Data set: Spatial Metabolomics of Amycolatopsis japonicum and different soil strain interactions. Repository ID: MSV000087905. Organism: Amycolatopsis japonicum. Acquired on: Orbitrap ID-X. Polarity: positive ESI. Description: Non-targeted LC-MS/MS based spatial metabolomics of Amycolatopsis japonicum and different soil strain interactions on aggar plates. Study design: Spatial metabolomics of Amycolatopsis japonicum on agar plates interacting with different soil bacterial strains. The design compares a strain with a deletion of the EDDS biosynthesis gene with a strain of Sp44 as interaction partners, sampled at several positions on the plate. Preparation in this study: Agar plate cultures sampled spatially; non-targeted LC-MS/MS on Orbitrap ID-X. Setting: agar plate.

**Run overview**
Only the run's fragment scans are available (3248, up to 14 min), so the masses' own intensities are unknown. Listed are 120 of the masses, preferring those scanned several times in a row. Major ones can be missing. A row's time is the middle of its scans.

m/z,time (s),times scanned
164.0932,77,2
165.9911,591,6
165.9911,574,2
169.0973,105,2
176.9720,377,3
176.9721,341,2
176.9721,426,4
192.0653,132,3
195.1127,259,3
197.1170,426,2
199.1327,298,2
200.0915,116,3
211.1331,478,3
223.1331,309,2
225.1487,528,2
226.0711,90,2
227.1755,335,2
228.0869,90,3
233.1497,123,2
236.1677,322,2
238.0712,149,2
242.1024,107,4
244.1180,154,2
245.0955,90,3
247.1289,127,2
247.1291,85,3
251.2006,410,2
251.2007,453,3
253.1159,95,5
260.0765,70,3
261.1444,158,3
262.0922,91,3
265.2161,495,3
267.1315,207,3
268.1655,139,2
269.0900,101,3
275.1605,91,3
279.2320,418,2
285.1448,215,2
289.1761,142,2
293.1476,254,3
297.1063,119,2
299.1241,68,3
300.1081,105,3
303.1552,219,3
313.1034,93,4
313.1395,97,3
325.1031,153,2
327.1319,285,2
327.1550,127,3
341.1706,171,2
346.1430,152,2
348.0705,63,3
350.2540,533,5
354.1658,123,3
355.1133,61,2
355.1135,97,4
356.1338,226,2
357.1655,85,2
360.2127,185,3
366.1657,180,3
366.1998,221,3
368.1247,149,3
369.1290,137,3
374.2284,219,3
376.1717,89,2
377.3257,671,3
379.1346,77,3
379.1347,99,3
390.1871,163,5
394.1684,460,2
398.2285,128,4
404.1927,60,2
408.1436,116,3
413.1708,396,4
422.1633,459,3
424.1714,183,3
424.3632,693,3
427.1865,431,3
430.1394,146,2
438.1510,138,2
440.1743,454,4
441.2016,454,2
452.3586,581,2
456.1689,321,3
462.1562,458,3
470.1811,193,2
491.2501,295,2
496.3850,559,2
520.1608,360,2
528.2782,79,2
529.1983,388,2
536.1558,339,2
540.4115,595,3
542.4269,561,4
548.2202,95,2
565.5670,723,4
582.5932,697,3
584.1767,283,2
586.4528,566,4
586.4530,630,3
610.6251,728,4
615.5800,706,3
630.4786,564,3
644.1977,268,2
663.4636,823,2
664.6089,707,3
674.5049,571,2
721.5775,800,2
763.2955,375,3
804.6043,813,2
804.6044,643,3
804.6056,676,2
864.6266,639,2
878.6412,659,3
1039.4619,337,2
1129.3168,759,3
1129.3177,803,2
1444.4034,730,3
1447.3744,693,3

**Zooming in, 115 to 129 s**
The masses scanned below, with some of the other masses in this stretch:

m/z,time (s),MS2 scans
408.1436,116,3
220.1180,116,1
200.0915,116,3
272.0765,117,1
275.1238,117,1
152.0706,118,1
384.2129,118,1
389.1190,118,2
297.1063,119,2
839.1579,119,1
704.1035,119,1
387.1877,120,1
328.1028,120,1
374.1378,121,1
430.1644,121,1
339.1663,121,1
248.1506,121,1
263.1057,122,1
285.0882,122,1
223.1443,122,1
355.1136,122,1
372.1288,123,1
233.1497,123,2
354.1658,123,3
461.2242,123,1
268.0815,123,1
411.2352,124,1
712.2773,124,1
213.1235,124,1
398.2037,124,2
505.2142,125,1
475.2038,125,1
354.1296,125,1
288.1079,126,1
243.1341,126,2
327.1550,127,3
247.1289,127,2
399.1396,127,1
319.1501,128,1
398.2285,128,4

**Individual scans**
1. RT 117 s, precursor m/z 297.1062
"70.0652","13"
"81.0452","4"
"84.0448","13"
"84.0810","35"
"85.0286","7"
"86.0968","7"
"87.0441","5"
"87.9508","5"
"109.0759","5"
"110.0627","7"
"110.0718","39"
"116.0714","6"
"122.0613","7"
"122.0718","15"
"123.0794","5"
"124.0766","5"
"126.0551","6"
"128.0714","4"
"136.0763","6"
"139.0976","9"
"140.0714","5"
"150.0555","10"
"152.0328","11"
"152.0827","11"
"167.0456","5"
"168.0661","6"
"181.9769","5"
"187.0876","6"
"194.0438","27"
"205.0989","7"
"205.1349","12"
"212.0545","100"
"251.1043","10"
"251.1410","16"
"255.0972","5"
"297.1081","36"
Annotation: Likely formula C11H18N2O6 ([M+Na]+, ion C11H18N2NaO6+). This scan alone may not settle the call.
Peaks: 70.0652 C4H8N+; 81.0452 C4H5N2+; 84.0448 C4H6NO+; 84.0810 C5H10N+; 85.0286 C4H5O2+; 86.0968 C5H12N+; 87.0441 C4H7O2+; 109.0759 C6H9N2+; 116.0714 C5H10NO2+; 122.0718 C8H10O+•; 123.0794 C8H11O+; 126.0551 C6H8NO2+; 128.0714 C6H10NO2+; 136.0763 C8H10NO+; 140.0714 C7H10NO2+; 150.0555 C8H8NO2+; 152.0827 C9H12O2+•; 168.0661 C8H10NO3+; 194.0438 C9H8NO4+; 212.0545 C9H10NO5+; 255.0972 C11H15N2O5+; 297.1081 C11H18N2NaO6+ precursor

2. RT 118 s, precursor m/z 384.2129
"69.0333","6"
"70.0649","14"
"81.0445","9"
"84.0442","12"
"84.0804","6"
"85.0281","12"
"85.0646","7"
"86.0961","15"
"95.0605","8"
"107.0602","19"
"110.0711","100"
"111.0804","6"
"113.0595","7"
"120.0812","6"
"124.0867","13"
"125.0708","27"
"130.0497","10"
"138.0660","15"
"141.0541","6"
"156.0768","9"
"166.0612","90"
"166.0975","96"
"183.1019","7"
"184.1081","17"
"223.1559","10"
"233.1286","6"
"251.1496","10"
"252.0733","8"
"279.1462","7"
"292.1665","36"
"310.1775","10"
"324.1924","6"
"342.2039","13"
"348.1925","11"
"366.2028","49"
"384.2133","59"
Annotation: Ion formula C18H30N3O6+; adduct and structure open.
Peaks: 69.0333 C4H5O+; 70.0649 C4H8N+; 81.0445 C4H5N2+; 84.0442 C4H6NO+; 84.0804 C5H10N+; 85.0281 C4H5O2+; 85.0646 C5H9O+; 86.0961 C5H12N+; 95.0605 C5H7N2+; 107.0602 C6H7N2+; 110.0711 C5H8N3+; 111.0804 C7H11O+; 113.0595 C6H9O2+; 120.0812 C8H10N+; 124.0867 C6H10N3+; 125.0708 C6H9N2O+; 130.0497 C5H8NO3+; 138.0660 C6H8N3O+; 141.0541 C7H9O3+; 156.0768 C6H10N3O2+; 166.0612 C7H8N3O2+; 166.0975 C8H12N3O+; 183.1019 C10H15O3+; 184.1081 C8H14N3O2+; 223.1559 C13H21NO2+•; 233.1286 C13H17N2O2+; 292.1665 C17H24O4+•; 310.1775 C17H26O5+•; 348.1925 C18H26N3O4+; 366.2028 C18H28N3O5+; 384.2133 C18H30N3O6+ precursor

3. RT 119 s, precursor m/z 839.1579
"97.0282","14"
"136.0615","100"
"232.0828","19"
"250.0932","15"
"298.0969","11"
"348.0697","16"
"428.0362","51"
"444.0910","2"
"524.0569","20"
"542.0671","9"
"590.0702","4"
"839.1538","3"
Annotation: Low-mass fragments fit 136.0615 C5H6N5+, 97.0282 C5H5O2+. Formula: undetermined. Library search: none.

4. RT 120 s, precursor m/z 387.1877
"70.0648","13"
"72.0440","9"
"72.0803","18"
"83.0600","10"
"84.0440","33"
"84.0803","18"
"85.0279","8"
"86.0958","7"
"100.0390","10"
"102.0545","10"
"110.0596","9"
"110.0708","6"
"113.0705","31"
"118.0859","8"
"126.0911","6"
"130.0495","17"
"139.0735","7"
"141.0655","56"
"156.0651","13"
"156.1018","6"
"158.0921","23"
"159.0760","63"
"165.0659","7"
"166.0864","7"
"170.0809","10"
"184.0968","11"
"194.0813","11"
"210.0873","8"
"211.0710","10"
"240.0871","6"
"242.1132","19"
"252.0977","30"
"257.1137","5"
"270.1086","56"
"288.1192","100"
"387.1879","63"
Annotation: Likely formula C16H26N4O7 ([M+H]+, ion C16H27N4O7+).
Peaks: 70.0648 C4H8N+; 72.0440 C3H6NO+; 72.0803 C4H10N+; 83.0600 C4H7N2+; 84.0440 C4H6NO+; 84.0803 C5H10N+; 85.0279 C4H5O2+; 86.0958 C5H12N+; 100.0390 C4H6NO2+; 102.0545 C4H8NO2+; 110.0596 C6H8NO+; 110.0708 C5H8N3+; 113.0705 C5H9N2O+; 118.0859 C5H12NO2+; 126.0911 C7H12NO+; 130.0495 C5H8NO3+; 141.0655 C6H9N2O2+; 156.0651 C7H10NO3+; 156.1018 C8H14NO2+; 158.0921 C6H12N3O2+; 159.0760 C6H11N2O3+; 165.0659 C8H9N2O2+; 166.0864 C9H12NO2+; 170.0809 C8H12NO3+; 184.0968 C9H14NO3+; 194.0813 C10H12NO3+; 210.0873 C9H12N3O3+; 211.0710 C9H11N2O4+; 240.0871 C11H14NO5+; 242.1132 C10H16N3O4+; 252.0977 C11H14N3O4+; 257.1137 C11H17N2O5+; 270.1086 C11H16N3O5+; 288.1192 C11H18N3O6+; 387.1879 C16H27N4O7+ precursor

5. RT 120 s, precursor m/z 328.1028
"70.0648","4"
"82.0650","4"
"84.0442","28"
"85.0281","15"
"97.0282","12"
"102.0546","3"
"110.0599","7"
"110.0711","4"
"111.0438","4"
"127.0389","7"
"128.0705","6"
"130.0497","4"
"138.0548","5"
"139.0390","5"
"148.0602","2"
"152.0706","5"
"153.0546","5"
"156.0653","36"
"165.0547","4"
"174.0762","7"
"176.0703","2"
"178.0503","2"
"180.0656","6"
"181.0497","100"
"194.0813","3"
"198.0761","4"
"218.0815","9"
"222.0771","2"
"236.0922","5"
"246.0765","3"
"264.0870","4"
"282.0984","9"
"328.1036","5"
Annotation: Likely formula C14H17NO8 ([M+H]+, ion C14H18NO8+). Class: Carboxylic acids and derivatives.
Peaks: 70.0648 C4H8N+; 84.0442 C4H6NO+; 85.0281 C4H5O2+; 97.0282 C5H5O2+; 110.0599 C6H8NO+; 127.0389 C6H7O3+; 128.0705 C6H10NO2+; 130.0497 C5H8NO3+; 138.0548 C7H8NO2+; 139.0390 C7H7O3+; 152.0706 C8H10NO2+; 153.0546 C8H9O3+; 156.0653 C7H10NO3+; 174.0762 C7H12NO4+; 180.0656 C9H10NO3+; 181.0497 C9H9O4+; 218.0815 C12H12NO3+; 236.0922 C12H14NO4+; 328.1036 C14H18NO8+ precursor

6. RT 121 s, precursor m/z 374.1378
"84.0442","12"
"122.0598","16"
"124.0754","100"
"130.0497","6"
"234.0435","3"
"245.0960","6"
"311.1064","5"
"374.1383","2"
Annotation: Formula candidates: C15H24N3O6S+, score 0.55; C23H20NO4+, score 0.14. If right, neutral C15H23N3O6S, [M+H]+. Under C15H24N3O6S+: assigned product ions: 311.1064 C14H19N2O4S+, 245.0960 C10H17N2O3S+, 130.0497 C5H8NO3+, 124.0754 C7H10NO+, 122.0598 C7H8NO+, 84.0442 C4H6NO+. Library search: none.

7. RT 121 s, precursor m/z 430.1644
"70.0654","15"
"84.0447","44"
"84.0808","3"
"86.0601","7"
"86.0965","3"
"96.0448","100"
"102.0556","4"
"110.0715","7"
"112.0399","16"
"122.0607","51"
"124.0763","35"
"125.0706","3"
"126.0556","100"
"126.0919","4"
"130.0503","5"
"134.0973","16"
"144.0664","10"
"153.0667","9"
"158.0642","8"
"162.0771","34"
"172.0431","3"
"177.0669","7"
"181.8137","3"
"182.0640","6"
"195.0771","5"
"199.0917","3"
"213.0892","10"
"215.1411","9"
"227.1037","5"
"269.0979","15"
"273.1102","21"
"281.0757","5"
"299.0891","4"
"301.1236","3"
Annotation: Low-mass fragments fit 162.0771 C7H8N5+, 130.0503 C5H8NO3+, 110.0715 C5H8N3+, 96.0448 C5H6NO+, 86.0601 C4H8NO+, 84.0447 C4H6NO+, 70.0654 C4H8N+. Formula: undetermined. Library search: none.

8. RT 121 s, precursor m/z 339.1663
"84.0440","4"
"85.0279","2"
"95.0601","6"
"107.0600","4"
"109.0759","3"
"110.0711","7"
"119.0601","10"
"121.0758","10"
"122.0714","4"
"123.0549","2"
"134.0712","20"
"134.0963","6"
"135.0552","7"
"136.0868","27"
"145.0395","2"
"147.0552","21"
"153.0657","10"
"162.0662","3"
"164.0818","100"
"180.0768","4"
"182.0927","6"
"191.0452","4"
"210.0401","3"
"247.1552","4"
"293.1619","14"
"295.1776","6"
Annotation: Likely formula C15H22N4O5 ([M+H]+, ion C15H23N4O5+).
Peaks: 95.0601 C5H7N2+; 110.0711 C5H8N3+; 119.0601 C7H7N2+; 121.0758 C7H9N2+; 122.0714 C6H8N3+; 134.0712 C7H8N3+; 134.0963 C9H12N+; 135.0552 C7H7N2O+; 136.0868 C7H10N3+; 147.0552 C8H7N2O+; 153.0657 C7H9N2O2+; 164.0818 C8H10N3O+; 180.0768 C8H10N3O2+; 182.0927 C8H12N3O2+; 247.1552 C13H19N4O+

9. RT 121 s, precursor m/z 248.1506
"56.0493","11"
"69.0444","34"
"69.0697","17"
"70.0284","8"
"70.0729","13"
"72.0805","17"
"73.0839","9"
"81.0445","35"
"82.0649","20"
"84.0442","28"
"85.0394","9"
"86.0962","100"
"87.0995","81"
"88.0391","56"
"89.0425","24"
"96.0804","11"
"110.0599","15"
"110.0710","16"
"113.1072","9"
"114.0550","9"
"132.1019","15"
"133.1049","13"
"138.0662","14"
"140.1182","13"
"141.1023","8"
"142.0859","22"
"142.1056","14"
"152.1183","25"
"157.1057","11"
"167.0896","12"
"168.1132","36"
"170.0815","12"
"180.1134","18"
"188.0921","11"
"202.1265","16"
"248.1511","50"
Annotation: Low-mass fragments fit 168.1132 C8H14N3O+, 152.1183 C8H14N3+, 142.0859 C7H12NO2+, 141.1023 C7H13N2O+, 140.1182 C7H14N3+, 138.0662 C6H8N3O+, 132.1019 C6H14NO2+, 114.0550 C5H8NO2+, 113.1072 C6H13N2+, 110.0710 C5H8N3+, 96.0804 C6H10N+, 88.0391 C3H6NO2+, 86.0962 C5H12N+, 85.0394 C3H5N2O+, 84.0442 C4H6NO+, 82.0649 C5H8N+, 81.0445 C4H5N2+, 72.0805 C4H10N+, 70.0284 C3H4NO+, 69.0697 C5H9+, 69.0444 C3H5N2+, 56.0493 C3H6N+. Formula: undetermined. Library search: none.

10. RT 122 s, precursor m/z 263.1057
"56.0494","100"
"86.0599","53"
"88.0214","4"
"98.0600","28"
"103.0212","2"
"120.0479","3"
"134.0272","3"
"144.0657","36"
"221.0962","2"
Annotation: Likely 2-acetamido-4-(2-acetamidoethylsulfanyl)butanoic acid, CC(=O)NCCSCCC(NC(C)=O)C(=O)O (C10H18N2O4S, [M+H]+).
Structure candidates for C10H18N2O4S [M+H]+, most likely first: 2-acetamido-4-(2-acetamidoethylsulfanyl)butanoic acid, CC(=O)NCCSCCC(NC(C)=O)C(=O)O 71%; something else 29%
Peaks: 56.0494 C3H6N+; 86.0599 C4H8NO+ (*CCNC(C)=O); 88.0214 C3H6NS+; 98.0600 C5H8NO+; 144.0657 C6H10NO3+ (*CCC(NC(C)=O)C(=O)O)

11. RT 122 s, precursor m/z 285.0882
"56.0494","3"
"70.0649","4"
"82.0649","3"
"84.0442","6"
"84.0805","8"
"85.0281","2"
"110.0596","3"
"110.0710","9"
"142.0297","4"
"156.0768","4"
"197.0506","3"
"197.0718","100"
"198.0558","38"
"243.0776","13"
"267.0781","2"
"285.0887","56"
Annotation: Comes out with scan 10, and together they fit one molecule, C10H18N2O4S, as [M+H]+ there and [M+Na]+ here. [M+Na]+ of C10H18N2O4S; best candidate, uncertain: 2-acetamido-4-(2-acetamidoethylsulfanyl)butanoic acid, CC(=O)NCCSCCC(NC(C)=O)C(=O)O. Another ion of the same compound would help confirm this.
Peaks: 84.0442 C4H6NO+; 84.0805 C5H10N+; 197.0718 C7H14N2NaOS+; 198.0558 C7H13NNaO2S+; 243.0776 C8H16N2NaO3S+; 285.0887 C10H18N2NaO4S+ precursor

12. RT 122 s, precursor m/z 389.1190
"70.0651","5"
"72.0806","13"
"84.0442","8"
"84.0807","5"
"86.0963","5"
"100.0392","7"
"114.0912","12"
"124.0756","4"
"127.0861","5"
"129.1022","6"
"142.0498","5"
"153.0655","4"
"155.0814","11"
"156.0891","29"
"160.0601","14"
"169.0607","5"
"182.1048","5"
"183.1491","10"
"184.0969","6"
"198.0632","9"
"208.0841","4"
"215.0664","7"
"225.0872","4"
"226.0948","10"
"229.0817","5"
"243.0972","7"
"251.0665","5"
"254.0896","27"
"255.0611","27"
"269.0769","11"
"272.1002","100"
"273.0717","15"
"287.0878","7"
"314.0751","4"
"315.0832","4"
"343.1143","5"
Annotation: Ion formula probably C15H21N2O10+.
Peaks: 70.0651 C4H8N+; 72.0806 C4H10N+; 84.0442 C4H6NO+; 84.0807 C5H10N+; 86.0963 C5H12N+; 100.0392 C4H6NO2+; 114.0912 C6H12NO+; 124.0756 C7H10NO+; 127.0861 C6H11N2O+; 129.1022 C6H13N2O+; 142.0498 C6H8NO3+; 153.0655 C7H9N2O2+; 155.0814 C7H11N2O2+; 160.0601 C6H10NO4+; 169.0607 C7H9N2O3+; 184.0969 C9H14NO3+; 215.0664 C8H11N2O5+; 225.0872 C10H13N2O4+; 229.0817 C9H13N2O5+; 243.0972 C10H15N2O5+; 251.0665 C11H11N2O5+; 254.0896 C11H14N2O5+•; 255.0611 C10H11N2O6+; 269.0769 C11H13N2O6+; 272.1002 C11H16N2O6+•; 273.0717 C10H13N2O7+; 287.0878 C11H15N2O7+; 343.1143 C14H19N2O8+

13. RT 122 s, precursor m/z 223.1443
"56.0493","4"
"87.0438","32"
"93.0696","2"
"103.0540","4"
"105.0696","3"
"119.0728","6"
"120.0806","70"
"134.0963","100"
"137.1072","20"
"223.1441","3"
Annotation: Ion formula C12H19N2O2+; adduct and structure open.
Peaks: 87.0438 C4H7O2+; 120.0806 C8H10N+; 134.0963 C9H12N+; 137.1072 C8H13N2+; 223.1441 C12H19N2O2+ precursor

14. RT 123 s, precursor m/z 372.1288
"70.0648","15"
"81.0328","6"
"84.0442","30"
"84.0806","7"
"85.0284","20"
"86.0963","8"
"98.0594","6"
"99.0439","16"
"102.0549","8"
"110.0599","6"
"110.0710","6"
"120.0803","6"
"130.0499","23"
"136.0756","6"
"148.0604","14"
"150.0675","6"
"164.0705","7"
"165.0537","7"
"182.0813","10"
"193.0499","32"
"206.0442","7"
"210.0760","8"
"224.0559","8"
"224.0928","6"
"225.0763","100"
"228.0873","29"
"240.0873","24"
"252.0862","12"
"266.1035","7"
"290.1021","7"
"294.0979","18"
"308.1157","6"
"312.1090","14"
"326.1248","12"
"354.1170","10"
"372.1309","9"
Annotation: Likely formula C16H21NO9 ([M+H]+, ion C16H22NO9+).
Peaks: 70.0648 C4H8N+; 81.0328 C5H5O+; 84.0442 C4H6NO+; 84.0806 C5H10N+; 85.0284 C4H5O2+; 86.0963 C5H12N+; 98.0594 C5H8NO+; 99.0439 C5H7O2+; 102.0549 C4H8NO2+; 110.0599 C6H8NO+; 120.0803 C8H10N+; 130.0499 C5H8NO3+; 136.0756 C8H10NO+; 148.0604 C5H10NO4+; 164.0705 C9H10NO2+; 165.0537 C9H9O3+; 182.0813 C9H12NO3+; 193.0499 C10H9O4+; 206.0442 C10H8NO4+; 210.0760 C10H12NO4+; 224.0559 C10H10NO5+; 225.0763 C11H13O5+; 228.0873 C10H14NO5+; 252.0862 C12H14NO5+; 290.1021 C15H16NO5+; 294.0979 C14H16NO6+; 354.1170 C16H20NO8+; 372.1309 C16H22NO9+ precursor

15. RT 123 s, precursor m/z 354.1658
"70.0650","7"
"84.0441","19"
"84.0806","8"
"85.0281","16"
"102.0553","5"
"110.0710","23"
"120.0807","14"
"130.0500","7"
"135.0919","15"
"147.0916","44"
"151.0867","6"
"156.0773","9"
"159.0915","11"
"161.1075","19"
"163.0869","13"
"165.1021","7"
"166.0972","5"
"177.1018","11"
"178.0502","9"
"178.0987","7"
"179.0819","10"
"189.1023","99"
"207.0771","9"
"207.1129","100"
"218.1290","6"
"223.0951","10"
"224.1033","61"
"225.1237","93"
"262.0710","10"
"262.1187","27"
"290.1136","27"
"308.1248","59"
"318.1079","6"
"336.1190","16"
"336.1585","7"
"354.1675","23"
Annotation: Ion formula probably C16H24N3O6+. This scan alone may not settle the call.
Peaks: 70.0650 C4H8N+; 84.0441 C4H6NO+; 84.0806 C5H10N+; 85.0281 C4H5O2+; 102.0553 C4H8NO2+; 110.0710 C5H8N3+; 120.0807 C8H10N+; 130.0500 C5H8NO3+; 135.0919 C8H11N2+; 147.0916 C9H11N2+; 151.0867 C8H11N2O+; 156.0773 C6H10N3O2+; 159.0915 C10H11N2+; 161.1075 C10H13N2+; 163.0869 C9H11N2O+; 165.1021 C9H13N2O+; 166.0972 C8H12N3O+; 177.1018 C10H13N2O+; 178.0502 C9H8NO3+; 179.0819 C9H11N2O2+; 189.1023 C11H13N2O+; 207.0771 C10H11N2O3+; 207.1129 C11H15N2O2+; 218.1290 C12H16N3O+; 224.1033 C10H14N3O3+; 225.1237 C11H17N2O3+; 262.0710 C13H12NO5+; 262.1187 C13H16N3O3+; 290.1136 C14H16N3O4+; 354.1675 C16H24N3O6+ precursor

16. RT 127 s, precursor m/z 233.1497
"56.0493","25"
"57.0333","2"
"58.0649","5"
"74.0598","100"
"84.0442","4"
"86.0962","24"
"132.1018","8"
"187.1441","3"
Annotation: Likely formula C10H20N2O4 ([M+H]+, ion C10H21N2O4+).
Peaks: 56.0493 C3H6N+; 58.0649 C3H8N+; 74.0598 C3H8NO+; 86.0962 C5H12N+; 132.1018 C6H14NO2+

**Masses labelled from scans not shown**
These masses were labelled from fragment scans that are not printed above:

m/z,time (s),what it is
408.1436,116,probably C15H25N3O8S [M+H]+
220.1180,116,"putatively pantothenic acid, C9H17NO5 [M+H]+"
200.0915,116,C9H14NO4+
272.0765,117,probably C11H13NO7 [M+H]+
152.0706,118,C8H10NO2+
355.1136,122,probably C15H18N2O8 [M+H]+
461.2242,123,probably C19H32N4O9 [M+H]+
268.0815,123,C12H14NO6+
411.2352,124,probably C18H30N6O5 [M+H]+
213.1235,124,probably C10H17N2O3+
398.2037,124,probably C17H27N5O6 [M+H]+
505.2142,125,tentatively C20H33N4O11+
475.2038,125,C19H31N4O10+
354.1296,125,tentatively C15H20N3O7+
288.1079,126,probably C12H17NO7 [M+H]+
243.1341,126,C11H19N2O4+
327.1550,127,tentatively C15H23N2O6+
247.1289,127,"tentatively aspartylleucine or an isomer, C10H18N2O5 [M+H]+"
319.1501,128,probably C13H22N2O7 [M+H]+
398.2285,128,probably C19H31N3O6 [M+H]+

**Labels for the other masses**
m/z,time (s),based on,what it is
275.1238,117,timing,probably [M+H]+ of the molecule that gives 297.1063 (C11H18N2O6)
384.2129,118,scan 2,C18H30N3O6+
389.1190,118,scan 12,tentatively C15H21N2O10+
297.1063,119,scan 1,probably C11H18N2O6 [M+Na]+
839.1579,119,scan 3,unassigned
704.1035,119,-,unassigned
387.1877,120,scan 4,probably C16H26N4O7 [M+H]+
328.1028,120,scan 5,probably C14H17NO8 [M+H]+
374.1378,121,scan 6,unassigned
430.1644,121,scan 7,unassigned
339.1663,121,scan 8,probably C15H22N4O5 [M+H]+
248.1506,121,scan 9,unassigned
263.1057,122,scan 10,"likely 2-acetamido-4-(2-acetamidoethylsulfanyl)butanoic acid, C10H18N2O4S [M+H]+"
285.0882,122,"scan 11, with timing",probably [M+Na]+ of the molecule that gives 263.1057 (C10H18N2O4S)
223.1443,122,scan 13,C12H19N2O2+
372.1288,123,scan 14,probably C16H21NO9 [M+H]+
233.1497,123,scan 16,probably C10H20N2O4 [M+H]+
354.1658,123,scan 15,tentatively C16H24N3O6+
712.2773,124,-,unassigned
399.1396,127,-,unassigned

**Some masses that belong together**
- At 119 s, 2 masses probably come from one molecule, C11H18N2O6: 297.1063 [M+Na]+ and 275.1238 [M+H]+.
- At 122 s, 2 masses probably come from one molecule, likely 2-acetamido-4-(2-acetamidoethylsulfanyl)butanoic acid (C10H18N2O4S): 263.1057 [M+H]+ and 285.0882 [M+Na]+.